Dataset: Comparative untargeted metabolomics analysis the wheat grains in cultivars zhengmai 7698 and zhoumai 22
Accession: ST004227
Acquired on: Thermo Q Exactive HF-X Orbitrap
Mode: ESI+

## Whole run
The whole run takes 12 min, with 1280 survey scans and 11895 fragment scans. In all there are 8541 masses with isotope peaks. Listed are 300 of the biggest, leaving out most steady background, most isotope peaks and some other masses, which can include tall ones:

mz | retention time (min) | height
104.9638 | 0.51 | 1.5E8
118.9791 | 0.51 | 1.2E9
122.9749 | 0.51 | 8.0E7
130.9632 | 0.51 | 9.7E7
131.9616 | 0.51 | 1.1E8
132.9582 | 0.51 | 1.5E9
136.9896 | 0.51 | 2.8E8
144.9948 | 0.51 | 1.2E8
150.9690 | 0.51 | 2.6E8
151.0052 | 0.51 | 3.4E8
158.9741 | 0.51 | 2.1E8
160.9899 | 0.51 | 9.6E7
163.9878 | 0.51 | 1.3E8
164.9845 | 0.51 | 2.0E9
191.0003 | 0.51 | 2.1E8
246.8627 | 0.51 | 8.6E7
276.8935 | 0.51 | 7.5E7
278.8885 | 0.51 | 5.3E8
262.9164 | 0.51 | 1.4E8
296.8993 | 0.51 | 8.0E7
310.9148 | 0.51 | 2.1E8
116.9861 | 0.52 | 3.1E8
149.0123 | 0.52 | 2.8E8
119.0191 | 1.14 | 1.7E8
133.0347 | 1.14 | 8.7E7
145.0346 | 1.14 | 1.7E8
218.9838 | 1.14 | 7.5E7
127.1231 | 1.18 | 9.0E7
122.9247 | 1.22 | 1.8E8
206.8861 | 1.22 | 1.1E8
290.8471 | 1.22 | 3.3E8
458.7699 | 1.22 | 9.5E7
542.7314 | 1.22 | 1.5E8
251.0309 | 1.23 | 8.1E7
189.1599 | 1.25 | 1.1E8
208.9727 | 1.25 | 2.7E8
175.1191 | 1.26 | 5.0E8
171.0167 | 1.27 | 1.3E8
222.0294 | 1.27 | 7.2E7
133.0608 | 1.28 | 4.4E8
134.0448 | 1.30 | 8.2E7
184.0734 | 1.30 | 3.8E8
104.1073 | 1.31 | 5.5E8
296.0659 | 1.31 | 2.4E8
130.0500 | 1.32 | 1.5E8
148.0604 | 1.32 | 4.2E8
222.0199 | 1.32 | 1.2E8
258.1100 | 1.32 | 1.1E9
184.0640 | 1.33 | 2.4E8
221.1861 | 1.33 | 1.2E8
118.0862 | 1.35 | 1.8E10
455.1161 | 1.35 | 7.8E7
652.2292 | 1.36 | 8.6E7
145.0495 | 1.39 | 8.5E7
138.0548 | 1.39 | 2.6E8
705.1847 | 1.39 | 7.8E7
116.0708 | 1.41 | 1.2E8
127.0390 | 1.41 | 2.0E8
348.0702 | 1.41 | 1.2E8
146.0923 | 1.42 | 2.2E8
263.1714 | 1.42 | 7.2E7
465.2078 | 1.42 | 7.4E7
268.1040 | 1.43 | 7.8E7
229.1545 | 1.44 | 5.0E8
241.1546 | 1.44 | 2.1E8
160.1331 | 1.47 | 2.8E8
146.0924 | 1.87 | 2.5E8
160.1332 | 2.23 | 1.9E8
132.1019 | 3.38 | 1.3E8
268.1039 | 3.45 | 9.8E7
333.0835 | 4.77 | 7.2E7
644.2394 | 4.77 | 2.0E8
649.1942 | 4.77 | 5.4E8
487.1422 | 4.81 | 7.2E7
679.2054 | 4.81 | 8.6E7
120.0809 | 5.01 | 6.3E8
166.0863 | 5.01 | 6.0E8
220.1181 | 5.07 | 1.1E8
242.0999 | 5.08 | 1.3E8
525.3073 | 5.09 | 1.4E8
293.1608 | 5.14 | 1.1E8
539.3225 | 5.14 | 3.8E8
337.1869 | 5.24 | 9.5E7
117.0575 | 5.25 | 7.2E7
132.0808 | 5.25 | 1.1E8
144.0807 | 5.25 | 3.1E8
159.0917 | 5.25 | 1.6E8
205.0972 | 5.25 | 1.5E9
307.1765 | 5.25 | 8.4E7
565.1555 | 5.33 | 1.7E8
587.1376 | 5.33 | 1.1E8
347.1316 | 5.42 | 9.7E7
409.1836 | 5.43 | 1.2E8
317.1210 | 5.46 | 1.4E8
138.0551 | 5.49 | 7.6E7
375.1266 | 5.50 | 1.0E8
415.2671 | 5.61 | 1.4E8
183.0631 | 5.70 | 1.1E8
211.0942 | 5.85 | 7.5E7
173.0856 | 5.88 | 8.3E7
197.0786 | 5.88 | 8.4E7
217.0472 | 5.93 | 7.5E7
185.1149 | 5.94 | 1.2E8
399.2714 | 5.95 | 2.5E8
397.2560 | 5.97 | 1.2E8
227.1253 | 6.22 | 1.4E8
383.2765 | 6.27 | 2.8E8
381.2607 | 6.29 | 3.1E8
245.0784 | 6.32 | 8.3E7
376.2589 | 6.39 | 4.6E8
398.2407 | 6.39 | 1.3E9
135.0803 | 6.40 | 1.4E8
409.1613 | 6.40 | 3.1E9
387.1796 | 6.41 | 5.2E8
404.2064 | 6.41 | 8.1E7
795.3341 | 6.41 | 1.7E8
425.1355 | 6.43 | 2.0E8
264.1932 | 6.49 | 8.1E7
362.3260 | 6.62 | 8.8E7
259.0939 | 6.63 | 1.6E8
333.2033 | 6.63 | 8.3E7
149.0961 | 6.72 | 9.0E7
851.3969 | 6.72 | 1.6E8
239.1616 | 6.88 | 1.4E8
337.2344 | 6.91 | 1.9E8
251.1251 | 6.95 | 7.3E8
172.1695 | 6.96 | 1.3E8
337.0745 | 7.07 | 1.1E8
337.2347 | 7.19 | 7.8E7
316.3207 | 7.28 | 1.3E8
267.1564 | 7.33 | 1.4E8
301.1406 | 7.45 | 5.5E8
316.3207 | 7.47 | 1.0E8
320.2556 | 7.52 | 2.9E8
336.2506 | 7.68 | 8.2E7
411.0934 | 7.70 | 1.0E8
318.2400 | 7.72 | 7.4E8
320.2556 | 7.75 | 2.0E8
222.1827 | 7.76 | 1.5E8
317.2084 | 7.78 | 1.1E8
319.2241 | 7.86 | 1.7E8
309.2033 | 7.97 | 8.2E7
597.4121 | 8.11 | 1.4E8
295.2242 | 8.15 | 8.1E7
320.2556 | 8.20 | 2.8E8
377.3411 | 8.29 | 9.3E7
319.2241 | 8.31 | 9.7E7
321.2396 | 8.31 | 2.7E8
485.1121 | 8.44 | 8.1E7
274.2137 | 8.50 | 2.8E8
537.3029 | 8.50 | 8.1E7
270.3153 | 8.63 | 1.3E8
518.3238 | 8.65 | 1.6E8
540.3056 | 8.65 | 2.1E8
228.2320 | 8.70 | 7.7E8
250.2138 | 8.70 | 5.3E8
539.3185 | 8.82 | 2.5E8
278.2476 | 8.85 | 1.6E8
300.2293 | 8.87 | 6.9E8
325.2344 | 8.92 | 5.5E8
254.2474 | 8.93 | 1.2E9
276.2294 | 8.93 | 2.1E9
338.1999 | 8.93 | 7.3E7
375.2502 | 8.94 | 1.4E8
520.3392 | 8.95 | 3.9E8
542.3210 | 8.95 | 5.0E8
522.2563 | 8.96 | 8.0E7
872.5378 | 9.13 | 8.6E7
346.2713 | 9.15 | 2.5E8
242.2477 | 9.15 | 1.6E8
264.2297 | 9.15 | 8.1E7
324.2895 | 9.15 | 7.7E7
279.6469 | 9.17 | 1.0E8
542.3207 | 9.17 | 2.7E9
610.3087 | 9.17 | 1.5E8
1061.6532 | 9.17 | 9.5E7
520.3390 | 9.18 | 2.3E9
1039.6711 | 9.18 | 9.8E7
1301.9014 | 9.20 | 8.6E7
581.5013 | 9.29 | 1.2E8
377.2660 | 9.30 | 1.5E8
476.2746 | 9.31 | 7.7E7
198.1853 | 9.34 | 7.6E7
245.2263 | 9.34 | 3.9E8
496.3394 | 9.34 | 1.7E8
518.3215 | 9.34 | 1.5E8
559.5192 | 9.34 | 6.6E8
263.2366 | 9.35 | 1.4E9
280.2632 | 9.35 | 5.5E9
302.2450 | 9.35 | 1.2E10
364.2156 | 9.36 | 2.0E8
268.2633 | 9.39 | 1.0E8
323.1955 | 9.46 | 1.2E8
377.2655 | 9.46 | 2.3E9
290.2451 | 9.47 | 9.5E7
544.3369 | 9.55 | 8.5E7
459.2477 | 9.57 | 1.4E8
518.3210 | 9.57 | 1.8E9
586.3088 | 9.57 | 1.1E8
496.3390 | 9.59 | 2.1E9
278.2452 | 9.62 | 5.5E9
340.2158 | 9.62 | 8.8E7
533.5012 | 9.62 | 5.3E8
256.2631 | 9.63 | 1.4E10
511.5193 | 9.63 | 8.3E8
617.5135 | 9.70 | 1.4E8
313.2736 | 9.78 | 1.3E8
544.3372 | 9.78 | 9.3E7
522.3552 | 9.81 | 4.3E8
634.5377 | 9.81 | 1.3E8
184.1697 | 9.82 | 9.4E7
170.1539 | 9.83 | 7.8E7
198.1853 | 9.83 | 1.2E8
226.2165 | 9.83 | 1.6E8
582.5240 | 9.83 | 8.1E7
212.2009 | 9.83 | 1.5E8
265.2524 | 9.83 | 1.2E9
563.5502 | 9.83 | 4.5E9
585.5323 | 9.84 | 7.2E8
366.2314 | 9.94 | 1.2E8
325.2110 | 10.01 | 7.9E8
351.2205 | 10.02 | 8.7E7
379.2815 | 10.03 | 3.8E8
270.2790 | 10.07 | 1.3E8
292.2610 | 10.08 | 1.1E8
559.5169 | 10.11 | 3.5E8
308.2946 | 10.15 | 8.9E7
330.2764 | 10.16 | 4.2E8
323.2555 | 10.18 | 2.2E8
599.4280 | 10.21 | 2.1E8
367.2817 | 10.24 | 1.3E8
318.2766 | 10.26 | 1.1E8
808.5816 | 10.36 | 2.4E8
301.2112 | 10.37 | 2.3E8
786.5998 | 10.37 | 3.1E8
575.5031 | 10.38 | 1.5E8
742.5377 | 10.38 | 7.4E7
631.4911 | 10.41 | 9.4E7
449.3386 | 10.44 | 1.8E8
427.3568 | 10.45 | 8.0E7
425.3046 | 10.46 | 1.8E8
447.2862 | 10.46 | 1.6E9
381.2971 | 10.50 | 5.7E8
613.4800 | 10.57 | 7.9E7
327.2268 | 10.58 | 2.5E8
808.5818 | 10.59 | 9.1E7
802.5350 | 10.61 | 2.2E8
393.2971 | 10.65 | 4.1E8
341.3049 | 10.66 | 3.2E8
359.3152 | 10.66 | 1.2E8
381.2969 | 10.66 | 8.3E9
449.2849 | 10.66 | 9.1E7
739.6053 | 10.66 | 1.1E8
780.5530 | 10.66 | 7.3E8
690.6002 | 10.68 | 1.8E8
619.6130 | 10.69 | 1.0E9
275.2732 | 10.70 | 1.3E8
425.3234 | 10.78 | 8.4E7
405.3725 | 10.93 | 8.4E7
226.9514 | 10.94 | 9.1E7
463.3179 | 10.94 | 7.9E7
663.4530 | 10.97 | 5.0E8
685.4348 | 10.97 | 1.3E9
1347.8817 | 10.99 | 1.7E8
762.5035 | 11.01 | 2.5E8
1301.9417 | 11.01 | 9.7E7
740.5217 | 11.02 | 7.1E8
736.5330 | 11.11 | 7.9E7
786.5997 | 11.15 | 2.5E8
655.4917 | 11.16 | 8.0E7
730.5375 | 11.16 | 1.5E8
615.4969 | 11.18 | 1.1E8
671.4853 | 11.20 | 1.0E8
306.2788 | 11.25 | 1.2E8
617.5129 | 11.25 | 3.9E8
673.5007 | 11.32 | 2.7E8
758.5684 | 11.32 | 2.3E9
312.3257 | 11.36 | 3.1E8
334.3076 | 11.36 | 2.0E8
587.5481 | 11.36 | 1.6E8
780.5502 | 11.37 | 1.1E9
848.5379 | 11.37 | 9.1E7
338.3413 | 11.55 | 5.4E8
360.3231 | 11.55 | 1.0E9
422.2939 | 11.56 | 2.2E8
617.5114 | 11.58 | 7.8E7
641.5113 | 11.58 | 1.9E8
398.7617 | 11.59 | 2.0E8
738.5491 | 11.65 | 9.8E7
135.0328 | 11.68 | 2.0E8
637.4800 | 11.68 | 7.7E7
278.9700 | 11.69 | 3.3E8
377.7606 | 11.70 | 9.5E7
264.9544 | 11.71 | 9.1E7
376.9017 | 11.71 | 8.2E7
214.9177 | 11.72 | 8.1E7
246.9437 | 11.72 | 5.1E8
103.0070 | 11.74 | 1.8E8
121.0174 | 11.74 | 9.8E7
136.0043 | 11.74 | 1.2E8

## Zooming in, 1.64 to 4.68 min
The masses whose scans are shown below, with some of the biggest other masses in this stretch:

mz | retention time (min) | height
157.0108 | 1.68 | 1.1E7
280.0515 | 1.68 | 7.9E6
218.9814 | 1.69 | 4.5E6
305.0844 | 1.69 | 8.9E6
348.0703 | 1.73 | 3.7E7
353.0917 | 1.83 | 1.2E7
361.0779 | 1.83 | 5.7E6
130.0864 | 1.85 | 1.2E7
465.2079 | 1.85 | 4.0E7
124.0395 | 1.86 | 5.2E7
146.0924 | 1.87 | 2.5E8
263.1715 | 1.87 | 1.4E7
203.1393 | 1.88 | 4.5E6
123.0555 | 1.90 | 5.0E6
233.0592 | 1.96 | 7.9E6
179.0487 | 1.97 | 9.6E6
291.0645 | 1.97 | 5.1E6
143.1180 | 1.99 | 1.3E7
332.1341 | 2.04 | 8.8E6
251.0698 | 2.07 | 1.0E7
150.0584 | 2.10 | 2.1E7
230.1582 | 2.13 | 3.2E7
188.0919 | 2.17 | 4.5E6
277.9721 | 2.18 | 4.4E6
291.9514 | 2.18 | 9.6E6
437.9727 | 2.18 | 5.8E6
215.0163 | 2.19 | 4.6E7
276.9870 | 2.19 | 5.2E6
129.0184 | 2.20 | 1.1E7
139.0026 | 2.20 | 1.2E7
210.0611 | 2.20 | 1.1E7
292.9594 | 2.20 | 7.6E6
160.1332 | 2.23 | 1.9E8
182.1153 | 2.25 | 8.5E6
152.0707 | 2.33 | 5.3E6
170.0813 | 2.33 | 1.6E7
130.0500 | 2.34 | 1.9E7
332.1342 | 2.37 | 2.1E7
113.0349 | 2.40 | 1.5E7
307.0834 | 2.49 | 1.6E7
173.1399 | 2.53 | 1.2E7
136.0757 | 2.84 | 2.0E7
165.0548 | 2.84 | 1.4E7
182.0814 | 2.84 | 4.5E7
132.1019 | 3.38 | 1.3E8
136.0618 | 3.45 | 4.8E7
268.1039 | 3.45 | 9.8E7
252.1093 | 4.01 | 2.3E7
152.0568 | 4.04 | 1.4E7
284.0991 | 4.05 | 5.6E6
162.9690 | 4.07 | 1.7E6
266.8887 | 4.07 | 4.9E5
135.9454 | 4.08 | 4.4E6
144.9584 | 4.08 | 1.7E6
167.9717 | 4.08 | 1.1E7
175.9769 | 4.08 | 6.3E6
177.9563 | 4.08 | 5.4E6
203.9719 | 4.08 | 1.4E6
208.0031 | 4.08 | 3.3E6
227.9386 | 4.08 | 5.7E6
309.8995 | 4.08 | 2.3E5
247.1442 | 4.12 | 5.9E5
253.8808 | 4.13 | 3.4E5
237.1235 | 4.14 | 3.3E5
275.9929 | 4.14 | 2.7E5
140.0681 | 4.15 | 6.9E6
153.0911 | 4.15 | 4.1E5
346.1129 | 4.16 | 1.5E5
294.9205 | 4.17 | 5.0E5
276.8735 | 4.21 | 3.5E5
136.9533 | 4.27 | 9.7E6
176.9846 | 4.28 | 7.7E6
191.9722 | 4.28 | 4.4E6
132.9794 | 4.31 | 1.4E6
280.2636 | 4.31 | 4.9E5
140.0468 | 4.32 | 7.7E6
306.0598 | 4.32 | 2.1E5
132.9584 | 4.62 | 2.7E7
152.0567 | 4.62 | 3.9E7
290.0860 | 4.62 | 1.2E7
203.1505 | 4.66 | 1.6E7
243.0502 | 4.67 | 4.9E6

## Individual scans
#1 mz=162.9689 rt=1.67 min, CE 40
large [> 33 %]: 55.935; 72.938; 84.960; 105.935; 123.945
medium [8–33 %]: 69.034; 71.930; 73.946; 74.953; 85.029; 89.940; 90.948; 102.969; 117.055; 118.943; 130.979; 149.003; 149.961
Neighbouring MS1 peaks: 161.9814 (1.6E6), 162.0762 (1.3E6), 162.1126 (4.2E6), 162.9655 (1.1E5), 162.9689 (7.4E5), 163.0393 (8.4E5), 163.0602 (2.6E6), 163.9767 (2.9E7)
Reads as inorganic or metal-containing ion. The spectrum may be mixed.

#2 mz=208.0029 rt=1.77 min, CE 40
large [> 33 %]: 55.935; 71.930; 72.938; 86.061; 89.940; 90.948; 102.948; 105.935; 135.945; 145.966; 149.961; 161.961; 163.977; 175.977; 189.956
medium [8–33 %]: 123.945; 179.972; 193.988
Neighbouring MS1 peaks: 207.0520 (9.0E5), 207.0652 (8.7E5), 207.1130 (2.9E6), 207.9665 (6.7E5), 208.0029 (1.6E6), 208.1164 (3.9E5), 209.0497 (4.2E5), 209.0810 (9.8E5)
Reads as inorganic or metal-containing ion. The spectrum may be mixed.

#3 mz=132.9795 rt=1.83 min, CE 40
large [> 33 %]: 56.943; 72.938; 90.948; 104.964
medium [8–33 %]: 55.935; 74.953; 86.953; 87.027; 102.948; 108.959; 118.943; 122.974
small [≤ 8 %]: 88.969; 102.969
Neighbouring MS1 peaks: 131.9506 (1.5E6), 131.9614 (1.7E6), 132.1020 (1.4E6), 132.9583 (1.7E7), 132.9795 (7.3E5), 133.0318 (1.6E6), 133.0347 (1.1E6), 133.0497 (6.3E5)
Reads as inorganic or metal-containing ion. The spectrum may be mixed.

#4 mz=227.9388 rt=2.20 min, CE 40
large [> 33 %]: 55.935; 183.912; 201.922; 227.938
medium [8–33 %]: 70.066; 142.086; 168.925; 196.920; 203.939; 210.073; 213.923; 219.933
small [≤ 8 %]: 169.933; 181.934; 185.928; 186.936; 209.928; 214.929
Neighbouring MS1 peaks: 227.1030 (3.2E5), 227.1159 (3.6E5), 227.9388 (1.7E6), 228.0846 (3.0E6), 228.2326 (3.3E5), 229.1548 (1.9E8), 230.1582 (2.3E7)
Reads as inorganic or metal-containing ion. The spectrum may be mixed.

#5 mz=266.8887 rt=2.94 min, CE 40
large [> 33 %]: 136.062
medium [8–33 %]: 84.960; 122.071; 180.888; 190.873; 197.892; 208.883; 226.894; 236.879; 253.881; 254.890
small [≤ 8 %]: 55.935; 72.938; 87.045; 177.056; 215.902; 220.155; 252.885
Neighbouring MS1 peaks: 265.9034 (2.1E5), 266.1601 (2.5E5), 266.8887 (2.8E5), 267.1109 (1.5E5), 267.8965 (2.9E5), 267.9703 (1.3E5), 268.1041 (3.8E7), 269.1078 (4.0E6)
Reads as inorganic or metal-containing ion. The spectrum may be mixed.

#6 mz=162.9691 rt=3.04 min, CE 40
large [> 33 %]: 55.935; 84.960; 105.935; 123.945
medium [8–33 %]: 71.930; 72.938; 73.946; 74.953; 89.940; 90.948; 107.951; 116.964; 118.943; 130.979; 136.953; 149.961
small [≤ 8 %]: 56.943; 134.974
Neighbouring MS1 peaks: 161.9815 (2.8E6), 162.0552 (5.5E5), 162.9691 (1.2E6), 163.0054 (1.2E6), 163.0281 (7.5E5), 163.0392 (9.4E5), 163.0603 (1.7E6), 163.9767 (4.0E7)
Reads as inorganic or metal-containing ion. The spectrum may be mixed.

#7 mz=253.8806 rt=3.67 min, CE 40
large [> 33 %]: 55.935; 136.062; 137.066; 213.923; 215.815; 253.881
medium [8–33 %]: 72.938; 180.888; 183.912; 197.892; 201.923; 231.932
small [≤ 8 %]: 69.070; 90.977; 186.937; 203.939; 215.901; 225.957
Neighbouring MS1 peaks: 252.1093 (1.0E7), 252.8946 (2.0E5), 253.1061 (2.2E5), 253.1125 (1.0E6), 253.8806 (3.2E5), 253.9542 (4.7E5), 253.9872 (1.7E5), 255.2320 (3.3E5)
Reads as inorganic or metal-containing ion. The spectrum may be mixed.

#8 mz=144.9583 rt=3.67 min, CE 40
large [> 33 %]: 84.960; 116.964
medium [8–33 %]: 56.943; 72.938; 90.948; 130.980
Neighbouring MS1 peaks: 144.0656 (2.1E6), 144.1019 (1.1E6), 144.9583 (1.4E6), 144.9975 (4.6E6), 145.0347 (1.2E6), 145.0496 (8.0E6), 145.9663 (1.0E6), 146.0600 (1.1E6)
Reads as inorganic or metal-containing ion. The spectrum may be mixed.

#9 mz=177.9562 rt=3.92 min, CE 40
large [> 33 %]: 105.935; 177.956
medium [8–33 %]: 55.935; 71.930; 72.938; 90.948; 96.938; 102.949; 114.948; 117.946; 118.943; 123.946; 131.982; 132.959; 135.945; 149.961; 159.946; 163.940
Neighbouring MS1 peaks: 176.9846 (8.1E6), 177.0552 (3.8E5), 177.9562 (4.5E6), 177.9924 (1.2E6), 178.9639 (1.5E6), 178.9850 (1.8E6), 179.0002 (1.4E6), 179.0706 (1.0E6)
Reads as inorganic or metal-containing ion.

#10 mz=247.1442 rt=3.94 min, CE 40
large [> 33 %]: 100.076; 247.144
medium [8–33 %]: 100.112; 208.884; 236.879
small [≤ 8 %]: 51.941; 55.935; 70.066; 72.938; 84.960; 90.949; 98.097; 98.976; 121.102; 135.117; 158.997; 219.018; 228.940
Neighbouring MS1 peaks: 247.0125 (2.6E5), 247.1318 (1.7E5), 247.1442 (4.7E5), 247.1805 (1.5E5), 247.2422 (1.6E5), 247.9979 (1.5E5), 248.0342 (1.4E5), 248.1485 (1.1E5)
By mass alone: 135.117 C10H15+, 121.102 C9H13+, 100.112 C6H14N+, 100.076 C5H10NO+, 98.097 C6H12N+, 70.066 C4H8N+. Candidate ion formulas, none certain: C14H19N2O2+, score 0.28. The spectrum may be mixed.

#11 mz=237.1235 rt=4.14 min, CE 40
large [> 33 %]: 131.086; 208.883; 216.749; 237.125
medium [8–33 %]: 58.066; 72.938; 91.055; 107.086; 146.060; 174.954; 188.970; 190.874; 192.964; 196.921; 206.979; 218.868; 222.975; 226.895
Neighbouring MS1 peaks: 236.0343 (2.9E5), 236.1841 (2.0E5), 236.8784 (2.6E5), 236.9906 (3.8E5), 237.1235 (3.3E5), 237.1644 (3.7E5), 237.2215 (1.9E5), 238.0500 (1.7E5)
Losses from the precursor: C3H9NO2 to 146.060. By mass alone: 131.086 C10H11+, 107.086 C8H11+, 91.055 C7H7+, 58.066 C3H8N+. The spectrum may be mixed.

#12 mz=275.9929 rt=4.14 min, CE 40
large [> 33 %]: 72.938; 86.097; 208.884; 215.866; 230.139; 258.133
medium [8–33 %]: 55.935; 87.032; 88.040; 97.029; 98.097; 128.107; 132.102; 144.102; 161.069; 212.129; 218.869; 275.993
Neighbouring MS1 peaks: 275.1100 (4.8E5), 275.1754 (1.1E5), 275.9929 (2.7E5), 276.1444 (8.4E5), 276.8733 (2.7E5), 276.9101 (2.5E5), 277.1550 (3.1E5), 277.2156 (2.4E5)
By mass alone: 97.029 C5H5O2+. The spectrum may be mixed.

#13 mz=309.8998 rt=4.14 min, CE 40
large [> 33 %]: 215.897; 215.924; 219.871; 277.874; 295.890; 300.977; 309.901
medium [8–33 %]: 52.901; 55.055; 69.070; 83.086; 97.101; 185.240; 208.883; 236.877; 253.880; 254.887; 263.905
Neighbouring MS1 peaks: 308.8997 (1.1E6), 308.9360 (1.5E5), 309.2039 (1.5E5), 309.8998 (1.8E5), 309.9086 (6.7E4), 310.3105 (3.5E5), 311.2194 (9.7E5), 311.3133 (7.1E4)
Reads as inorganic or metal-containing ion. The spectrum may be mixed.

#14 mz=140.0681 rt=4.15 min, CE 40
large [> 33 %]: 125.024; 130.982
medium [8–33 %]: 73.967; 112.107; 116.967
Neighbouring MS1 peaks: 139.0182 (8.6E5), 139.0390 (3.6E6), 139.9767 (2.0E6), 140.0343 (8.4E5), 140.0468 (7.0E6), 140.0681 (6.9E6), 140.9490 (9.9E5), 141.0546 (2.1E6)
The ion is C5H11NNaO2+. May be an in-source fragment. Much of the strong signal is not assigned to this ion. The spectrum may be mixed.

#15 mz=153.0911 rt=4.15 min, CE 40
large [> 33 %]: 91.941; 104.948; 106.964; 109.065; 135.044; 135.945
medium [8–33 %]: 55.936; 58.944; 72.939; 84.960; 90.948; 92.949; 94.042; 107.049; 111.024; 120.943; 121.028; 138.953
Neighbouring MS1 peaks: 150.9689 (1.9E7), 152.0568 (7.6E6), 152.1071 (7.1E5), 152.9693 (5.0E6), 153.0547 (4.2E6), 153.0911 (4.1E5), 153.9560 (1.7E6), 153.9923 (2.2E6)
Ion formula probably C9H13O2+. This spectrum alone may not be enough to confirm it. Much of the strong signal is not assigned to this ion. The spectrum may be mixed.

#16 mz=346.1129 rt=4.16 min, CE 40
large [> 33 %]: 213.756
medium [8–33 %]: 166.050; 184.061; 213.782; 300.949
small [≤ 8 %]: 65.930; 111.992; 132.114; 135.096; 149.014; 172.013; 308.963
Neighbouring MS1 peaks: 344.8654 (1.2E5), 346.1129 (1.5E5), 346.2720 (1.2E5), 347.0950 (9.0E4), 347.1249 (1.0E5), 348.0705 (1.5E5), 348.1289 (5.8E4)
The ion is C14H20NO9+. This scan alone may not settle the call. Much of the strong signal is not assigned to this ion.

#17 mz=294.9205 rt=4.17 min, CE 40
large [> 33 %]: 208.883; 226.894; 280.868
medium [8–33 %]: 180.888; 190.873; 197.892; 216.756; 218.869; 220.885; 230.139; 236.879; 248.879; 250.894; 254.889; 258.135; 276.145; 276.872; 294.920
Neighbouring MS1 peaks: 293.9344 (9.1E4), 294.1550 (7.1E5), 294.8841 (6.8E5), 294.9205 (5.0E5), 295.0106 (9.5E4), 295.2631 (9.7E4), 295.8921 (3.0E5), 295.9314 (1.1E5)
Reads as inorganic or metal-containing ion. The spectrum may be mixed.

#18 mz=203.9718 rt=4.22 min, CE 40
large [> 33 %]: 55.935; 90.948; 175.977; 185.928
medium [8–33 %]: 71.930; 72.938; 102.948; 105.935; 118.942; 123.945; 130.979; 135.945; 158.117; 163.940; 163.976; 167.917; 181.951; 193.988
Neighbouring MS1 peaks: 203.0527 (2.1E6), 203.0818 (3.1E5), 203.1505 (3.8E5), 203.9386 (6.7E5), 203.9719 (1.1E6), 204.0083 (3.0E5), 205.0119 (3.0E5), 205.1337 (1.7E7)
Reads as inorganic or metal-containing ion. The spectrum may be mixed.

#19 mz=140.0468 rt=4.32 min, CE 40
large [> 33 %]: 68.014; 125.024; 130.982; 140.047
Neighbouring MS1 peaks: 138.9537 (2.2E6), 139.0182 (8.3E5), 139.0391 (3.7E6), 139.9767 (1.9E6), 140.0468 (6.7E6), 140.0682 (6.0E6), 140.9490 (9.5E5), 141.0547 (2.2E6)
Ion formula probably C3H11NO3P+. The spectrum may be mixed.

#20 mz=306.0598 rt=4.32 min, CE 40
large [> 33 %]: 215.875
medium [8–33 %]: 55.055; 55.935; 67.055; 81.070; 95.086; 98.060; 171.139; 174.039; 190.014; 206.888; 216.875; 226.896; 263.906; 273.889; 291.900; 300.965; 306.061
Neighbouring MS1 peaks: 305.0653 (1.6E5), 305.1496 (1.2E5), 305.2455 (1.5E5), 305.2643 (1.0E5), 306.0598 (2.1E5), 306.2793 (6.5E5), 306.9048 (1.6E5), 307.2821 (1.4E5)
The ion is C10H13KN5O4+. Another ion of the same compound would help confirm this. The spectrum may be mixed.

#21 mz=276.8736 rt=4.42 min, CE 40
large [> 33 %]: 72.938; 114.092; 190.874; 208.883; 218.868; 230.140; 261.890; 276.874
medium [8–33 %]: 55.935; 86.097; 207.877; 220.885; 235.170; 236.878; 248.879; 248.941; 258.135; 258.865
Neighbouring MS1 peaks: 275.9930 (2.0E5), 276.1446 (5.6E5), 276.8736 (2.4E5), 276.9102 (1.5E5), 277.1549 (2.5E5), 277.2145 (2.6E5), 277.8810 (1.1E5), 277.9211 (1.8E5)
Reads as inorganic or metal-containing ion. The spectrum may be mixed.

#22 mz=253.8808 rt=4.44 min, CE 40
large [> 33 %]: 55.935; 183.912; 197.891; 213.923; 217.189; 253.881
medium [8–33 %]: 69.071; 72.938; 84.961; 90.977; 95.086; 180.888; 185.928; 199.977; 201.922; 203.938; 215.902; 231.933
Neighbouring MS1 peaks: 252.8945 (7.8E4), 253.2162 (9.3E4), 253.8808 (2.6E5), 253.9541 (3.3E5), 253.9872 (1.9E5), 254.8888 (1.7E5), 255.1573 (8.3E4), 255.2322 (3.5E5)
Reads as inorganic or metal-containing ion. The spectrum may be mixed.

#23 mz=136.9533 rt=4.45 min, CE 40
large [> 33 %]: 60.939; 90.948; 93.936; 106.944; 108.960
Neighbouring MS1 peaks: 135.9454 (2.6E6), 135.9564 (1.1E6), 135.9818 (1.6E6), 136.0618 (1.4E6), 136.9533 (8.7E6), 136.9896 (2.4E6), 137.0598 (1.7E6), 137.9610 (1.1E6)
Reads as inorganic or metal-containing ion.

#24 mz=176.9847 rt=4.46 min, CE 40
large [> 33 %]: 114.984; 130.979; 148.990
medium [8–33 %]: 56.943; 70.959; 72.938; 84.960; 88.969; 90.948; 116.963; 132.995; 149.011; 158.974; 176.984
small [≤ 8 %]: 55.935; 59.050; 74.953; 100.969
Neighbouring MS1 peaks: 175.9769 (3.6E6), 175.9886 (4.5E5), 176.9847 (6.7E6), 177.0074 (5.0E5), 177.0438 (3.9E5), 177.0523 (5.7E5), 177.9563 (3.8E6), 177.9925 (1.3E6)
Reads as inorganic or metal-containing ion.

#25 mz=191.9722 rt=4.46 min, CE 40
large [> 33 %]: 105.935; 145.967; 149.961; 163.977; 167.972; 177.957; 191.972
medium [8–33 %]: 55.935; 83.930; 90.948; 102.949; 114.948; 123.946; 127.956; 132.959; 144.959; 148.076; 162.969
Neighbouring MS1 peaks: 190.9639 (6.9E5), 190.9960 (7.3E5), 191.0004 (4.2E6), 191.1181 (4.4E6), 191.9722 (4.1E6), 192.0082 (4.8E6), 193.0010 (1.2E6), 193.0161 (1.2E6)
Reads as inorganic or metal-containing ion. The spectrum may be mixed.

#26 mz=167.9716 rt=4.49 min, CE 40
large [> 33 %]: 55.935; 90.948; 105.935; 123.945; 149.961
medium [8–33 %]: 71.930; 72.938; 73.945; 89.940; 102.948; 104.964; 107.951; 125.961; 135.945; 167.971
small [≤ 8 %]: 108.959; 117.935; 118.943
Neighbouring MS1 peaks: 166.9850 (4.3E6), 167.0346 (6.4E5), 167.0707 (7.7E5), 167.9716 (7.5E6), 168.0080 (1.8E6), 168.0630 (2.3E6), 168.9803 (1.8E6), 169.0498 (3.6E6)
Reads as inorganic or metal-containing ion.

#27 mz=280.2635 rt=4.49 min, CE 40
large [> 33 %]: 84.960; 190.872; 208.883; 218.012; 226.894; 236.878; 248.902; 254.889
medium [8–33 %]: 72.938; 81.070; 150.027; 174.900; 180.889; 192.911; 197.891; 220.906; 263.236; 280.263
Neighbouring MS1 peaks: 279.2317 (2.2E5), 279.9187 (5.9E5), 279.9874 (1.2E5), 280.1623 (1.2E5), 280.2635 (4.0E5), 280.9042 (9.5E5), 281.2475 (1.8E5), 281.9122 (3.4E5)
By mass alone: 81.070 C6H9+. The spectrum may be mixed.

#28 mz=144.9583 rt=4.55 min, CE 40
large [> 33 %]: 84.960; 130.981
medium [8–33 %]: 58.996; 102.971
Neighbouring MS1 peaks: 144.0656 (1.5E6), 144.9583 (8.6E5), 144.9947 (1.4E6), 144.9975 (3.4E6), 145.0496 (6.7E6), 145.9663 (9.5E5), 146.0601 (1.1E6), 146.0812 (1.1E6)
Reads as inorganic or metal-containing ion. The spectrum may be mixed.

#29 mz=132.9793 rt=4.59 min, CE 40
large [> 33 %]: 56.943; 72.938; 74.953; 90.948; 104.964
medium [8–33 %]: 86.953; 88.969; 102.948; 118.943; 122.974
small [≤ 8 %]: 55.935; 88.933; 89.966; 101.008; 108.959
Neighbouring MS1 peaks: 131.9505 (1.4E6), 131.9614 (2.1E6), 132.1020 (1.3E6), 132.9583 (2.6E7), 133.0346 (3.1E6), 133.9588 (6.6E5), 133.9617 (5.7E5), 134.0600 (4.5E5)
Reads as inorganic or metal-containing ion. The spectrum may be mixed.

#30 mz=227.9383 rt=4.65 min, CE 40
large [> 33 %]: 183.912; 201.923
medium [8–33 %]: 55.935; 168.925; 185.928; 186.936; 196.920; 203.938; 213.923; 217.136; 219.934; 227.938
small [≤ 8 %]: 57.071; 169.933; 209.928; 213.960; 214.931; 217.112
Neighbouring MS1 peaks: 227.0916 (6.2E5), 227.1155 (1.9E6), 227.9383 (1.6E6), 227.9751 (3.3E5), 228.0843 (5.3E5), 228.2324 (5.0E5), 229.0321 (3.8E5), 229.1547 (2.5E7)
Reads as inorganic or metal-containing ion. The spectrum may be mixed.

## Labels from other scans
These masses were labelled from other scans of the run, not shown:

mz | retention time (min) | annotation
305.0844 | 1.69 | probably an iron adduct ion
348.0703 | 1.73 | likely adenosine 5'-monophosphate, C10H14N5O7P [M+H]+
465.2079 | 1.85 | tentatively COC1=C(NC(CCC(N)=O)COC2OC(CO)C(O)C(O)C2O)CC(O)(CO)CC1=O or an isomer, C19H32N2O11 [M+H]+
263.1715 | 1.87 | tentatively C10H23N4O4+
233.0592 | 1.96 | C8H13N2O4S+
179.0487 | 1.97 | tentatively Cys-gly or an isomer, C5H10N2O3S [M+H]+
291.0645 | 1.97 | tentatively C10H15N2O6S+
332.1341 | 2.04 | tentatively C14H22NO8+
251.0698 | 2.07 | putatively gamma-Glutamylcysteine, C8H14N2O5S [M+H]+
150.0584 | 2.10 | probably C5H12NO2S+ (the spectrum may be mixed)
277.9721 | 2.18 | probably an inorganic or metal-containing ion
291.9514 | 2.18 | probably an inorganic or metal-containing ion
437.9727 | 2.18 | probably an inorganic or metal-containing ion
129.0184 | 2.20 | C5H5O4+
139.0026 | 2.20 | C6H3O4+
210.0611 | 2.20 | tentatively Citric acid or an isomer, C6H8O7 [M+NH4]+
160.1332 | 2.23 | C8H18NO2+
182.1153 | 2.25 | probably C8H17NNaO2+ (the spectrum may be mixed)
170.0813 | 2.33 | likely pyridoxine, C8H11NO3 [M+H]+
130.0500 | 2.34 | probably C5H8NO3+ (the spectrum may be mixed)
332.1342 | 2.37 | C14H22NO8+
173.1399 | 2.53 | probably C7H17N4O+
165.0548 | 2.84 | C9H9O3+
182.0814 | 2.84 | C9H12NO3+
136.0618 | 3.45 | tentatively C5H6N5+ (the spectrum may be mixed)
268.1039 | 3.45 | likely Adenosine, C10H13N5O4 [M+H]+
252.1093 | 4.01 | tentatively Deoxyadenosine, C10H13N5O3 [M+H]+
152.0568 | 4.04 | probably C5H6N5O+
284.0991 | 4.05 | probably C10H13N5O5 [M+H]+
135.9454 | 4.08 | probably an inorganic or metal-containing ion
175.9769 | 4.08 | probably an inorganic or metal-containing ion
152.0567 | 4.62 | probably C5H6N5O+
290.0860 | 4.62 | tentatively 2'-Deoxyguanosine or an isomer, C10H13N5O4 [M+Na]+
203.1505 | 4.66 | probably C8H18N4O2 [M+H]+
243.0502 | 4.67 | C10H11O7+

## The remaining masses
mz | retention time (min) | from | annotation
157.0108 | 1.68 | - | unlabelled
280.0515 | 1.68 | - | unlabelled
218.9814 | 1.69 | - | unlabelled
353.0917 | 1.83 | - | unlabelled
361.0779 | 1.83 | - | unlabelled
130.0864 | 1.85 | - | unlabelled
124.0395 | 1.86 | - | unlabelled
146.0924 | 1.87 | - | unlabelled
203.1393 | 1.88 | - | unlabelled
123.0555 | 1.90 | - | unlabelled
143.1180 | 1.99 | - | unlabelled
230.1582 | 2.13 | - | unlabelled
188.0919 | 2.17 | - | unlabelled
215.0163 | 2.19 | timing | probably [M+Na]+ of the molecule that gives 210.0611 (tentatively Citric acid or an isomer)
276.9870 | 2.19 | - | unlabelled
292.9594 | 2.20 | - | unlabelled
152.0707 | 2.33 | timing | probably [M+H-H2O]+ of the molecule that gives 170.0813 (likely pyridoxine)
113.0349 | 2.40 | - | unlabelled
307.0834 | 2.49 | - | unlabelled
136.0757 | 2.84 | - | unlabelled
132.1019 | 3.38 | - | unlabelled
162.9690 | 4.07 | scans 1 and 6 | probably an inorganic or metal-containing ion
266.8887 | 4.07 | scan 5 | probably an inorganic or metal-containing ion
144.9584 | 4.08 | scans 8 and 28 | probably an inorganic or metal-containing ion
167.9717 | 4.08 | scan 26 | probably an inorganic or metal-containing ion
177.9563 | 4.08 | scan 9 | probably an inorganic or metal-containing ion
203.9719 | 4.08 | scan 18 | probably an inorganic or metal-containing ion
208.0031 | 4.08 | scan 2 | probably an inorganic or metal-containing ion
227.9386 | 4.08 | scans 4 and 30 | probably an inorganic or metal-containing ion
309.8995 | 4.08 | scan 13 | probably an inorganic or metal-containing ion
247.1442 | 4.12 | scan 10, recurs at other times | unlabelled (perhaps background, or a peak's tail)
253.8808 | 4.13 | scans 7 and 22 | probably an inorganic or metal-containing ion
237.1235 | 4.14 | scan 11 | unlabelled
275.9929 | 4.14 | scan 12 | unlabelled
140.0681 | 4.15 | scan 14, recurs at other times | probably C5H11NNaO2+ (the spectrum may be mixed) (perhaps background, or a peak's tail)
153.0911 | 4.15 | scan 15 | tentatively C9H13O2+ (the spectrum may be mixed)
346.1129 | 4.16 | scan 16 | probably C14H20NO9+ (the spectrum may be mixed)
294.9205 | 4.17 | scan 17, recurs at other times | probably an inorganic or metal-containing ion (perhaps background, or a peak's tail)
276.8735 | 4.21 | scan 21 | probably an inorganic or metal-containing ion
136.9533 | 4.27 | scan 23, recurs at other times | probably an inorganic or metal-containing ion (perhaps background, or a peak's tail)
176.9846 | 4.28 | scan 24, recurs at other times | probably an inorganic or metal-containing ion (perhaps background, or a peak's tail)
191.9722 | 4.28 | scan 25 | probably an inorganic or metal-containing ion
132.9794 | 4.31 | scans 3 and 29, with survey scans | probably an isotope peak of 130.9819
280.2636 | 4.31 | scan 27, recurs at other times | unlabelled (perhaps background, or a peak's tail)
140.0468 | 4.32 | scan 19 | tentatively C3H11NO3P+ (the spectrum may be mixed)
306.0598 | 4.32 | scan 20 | probably C10H13KN5O4+ (the spectrum may be mixed)
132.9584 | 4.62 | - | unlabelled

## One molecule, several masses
- At 2.20 min, 2 masses probably come from one molecule, tentatively Citric acid or an isomer (C6H8O7): 210.0611 [M+NH4]+ and 215.0163 [M+Na]+.
- At 2.33 min, 2 masses probably come from one molecule, likely pyridoxine (C8H11NO3): 170.0813 [M+H]+ and 152.0707 [M+H-H2O]+.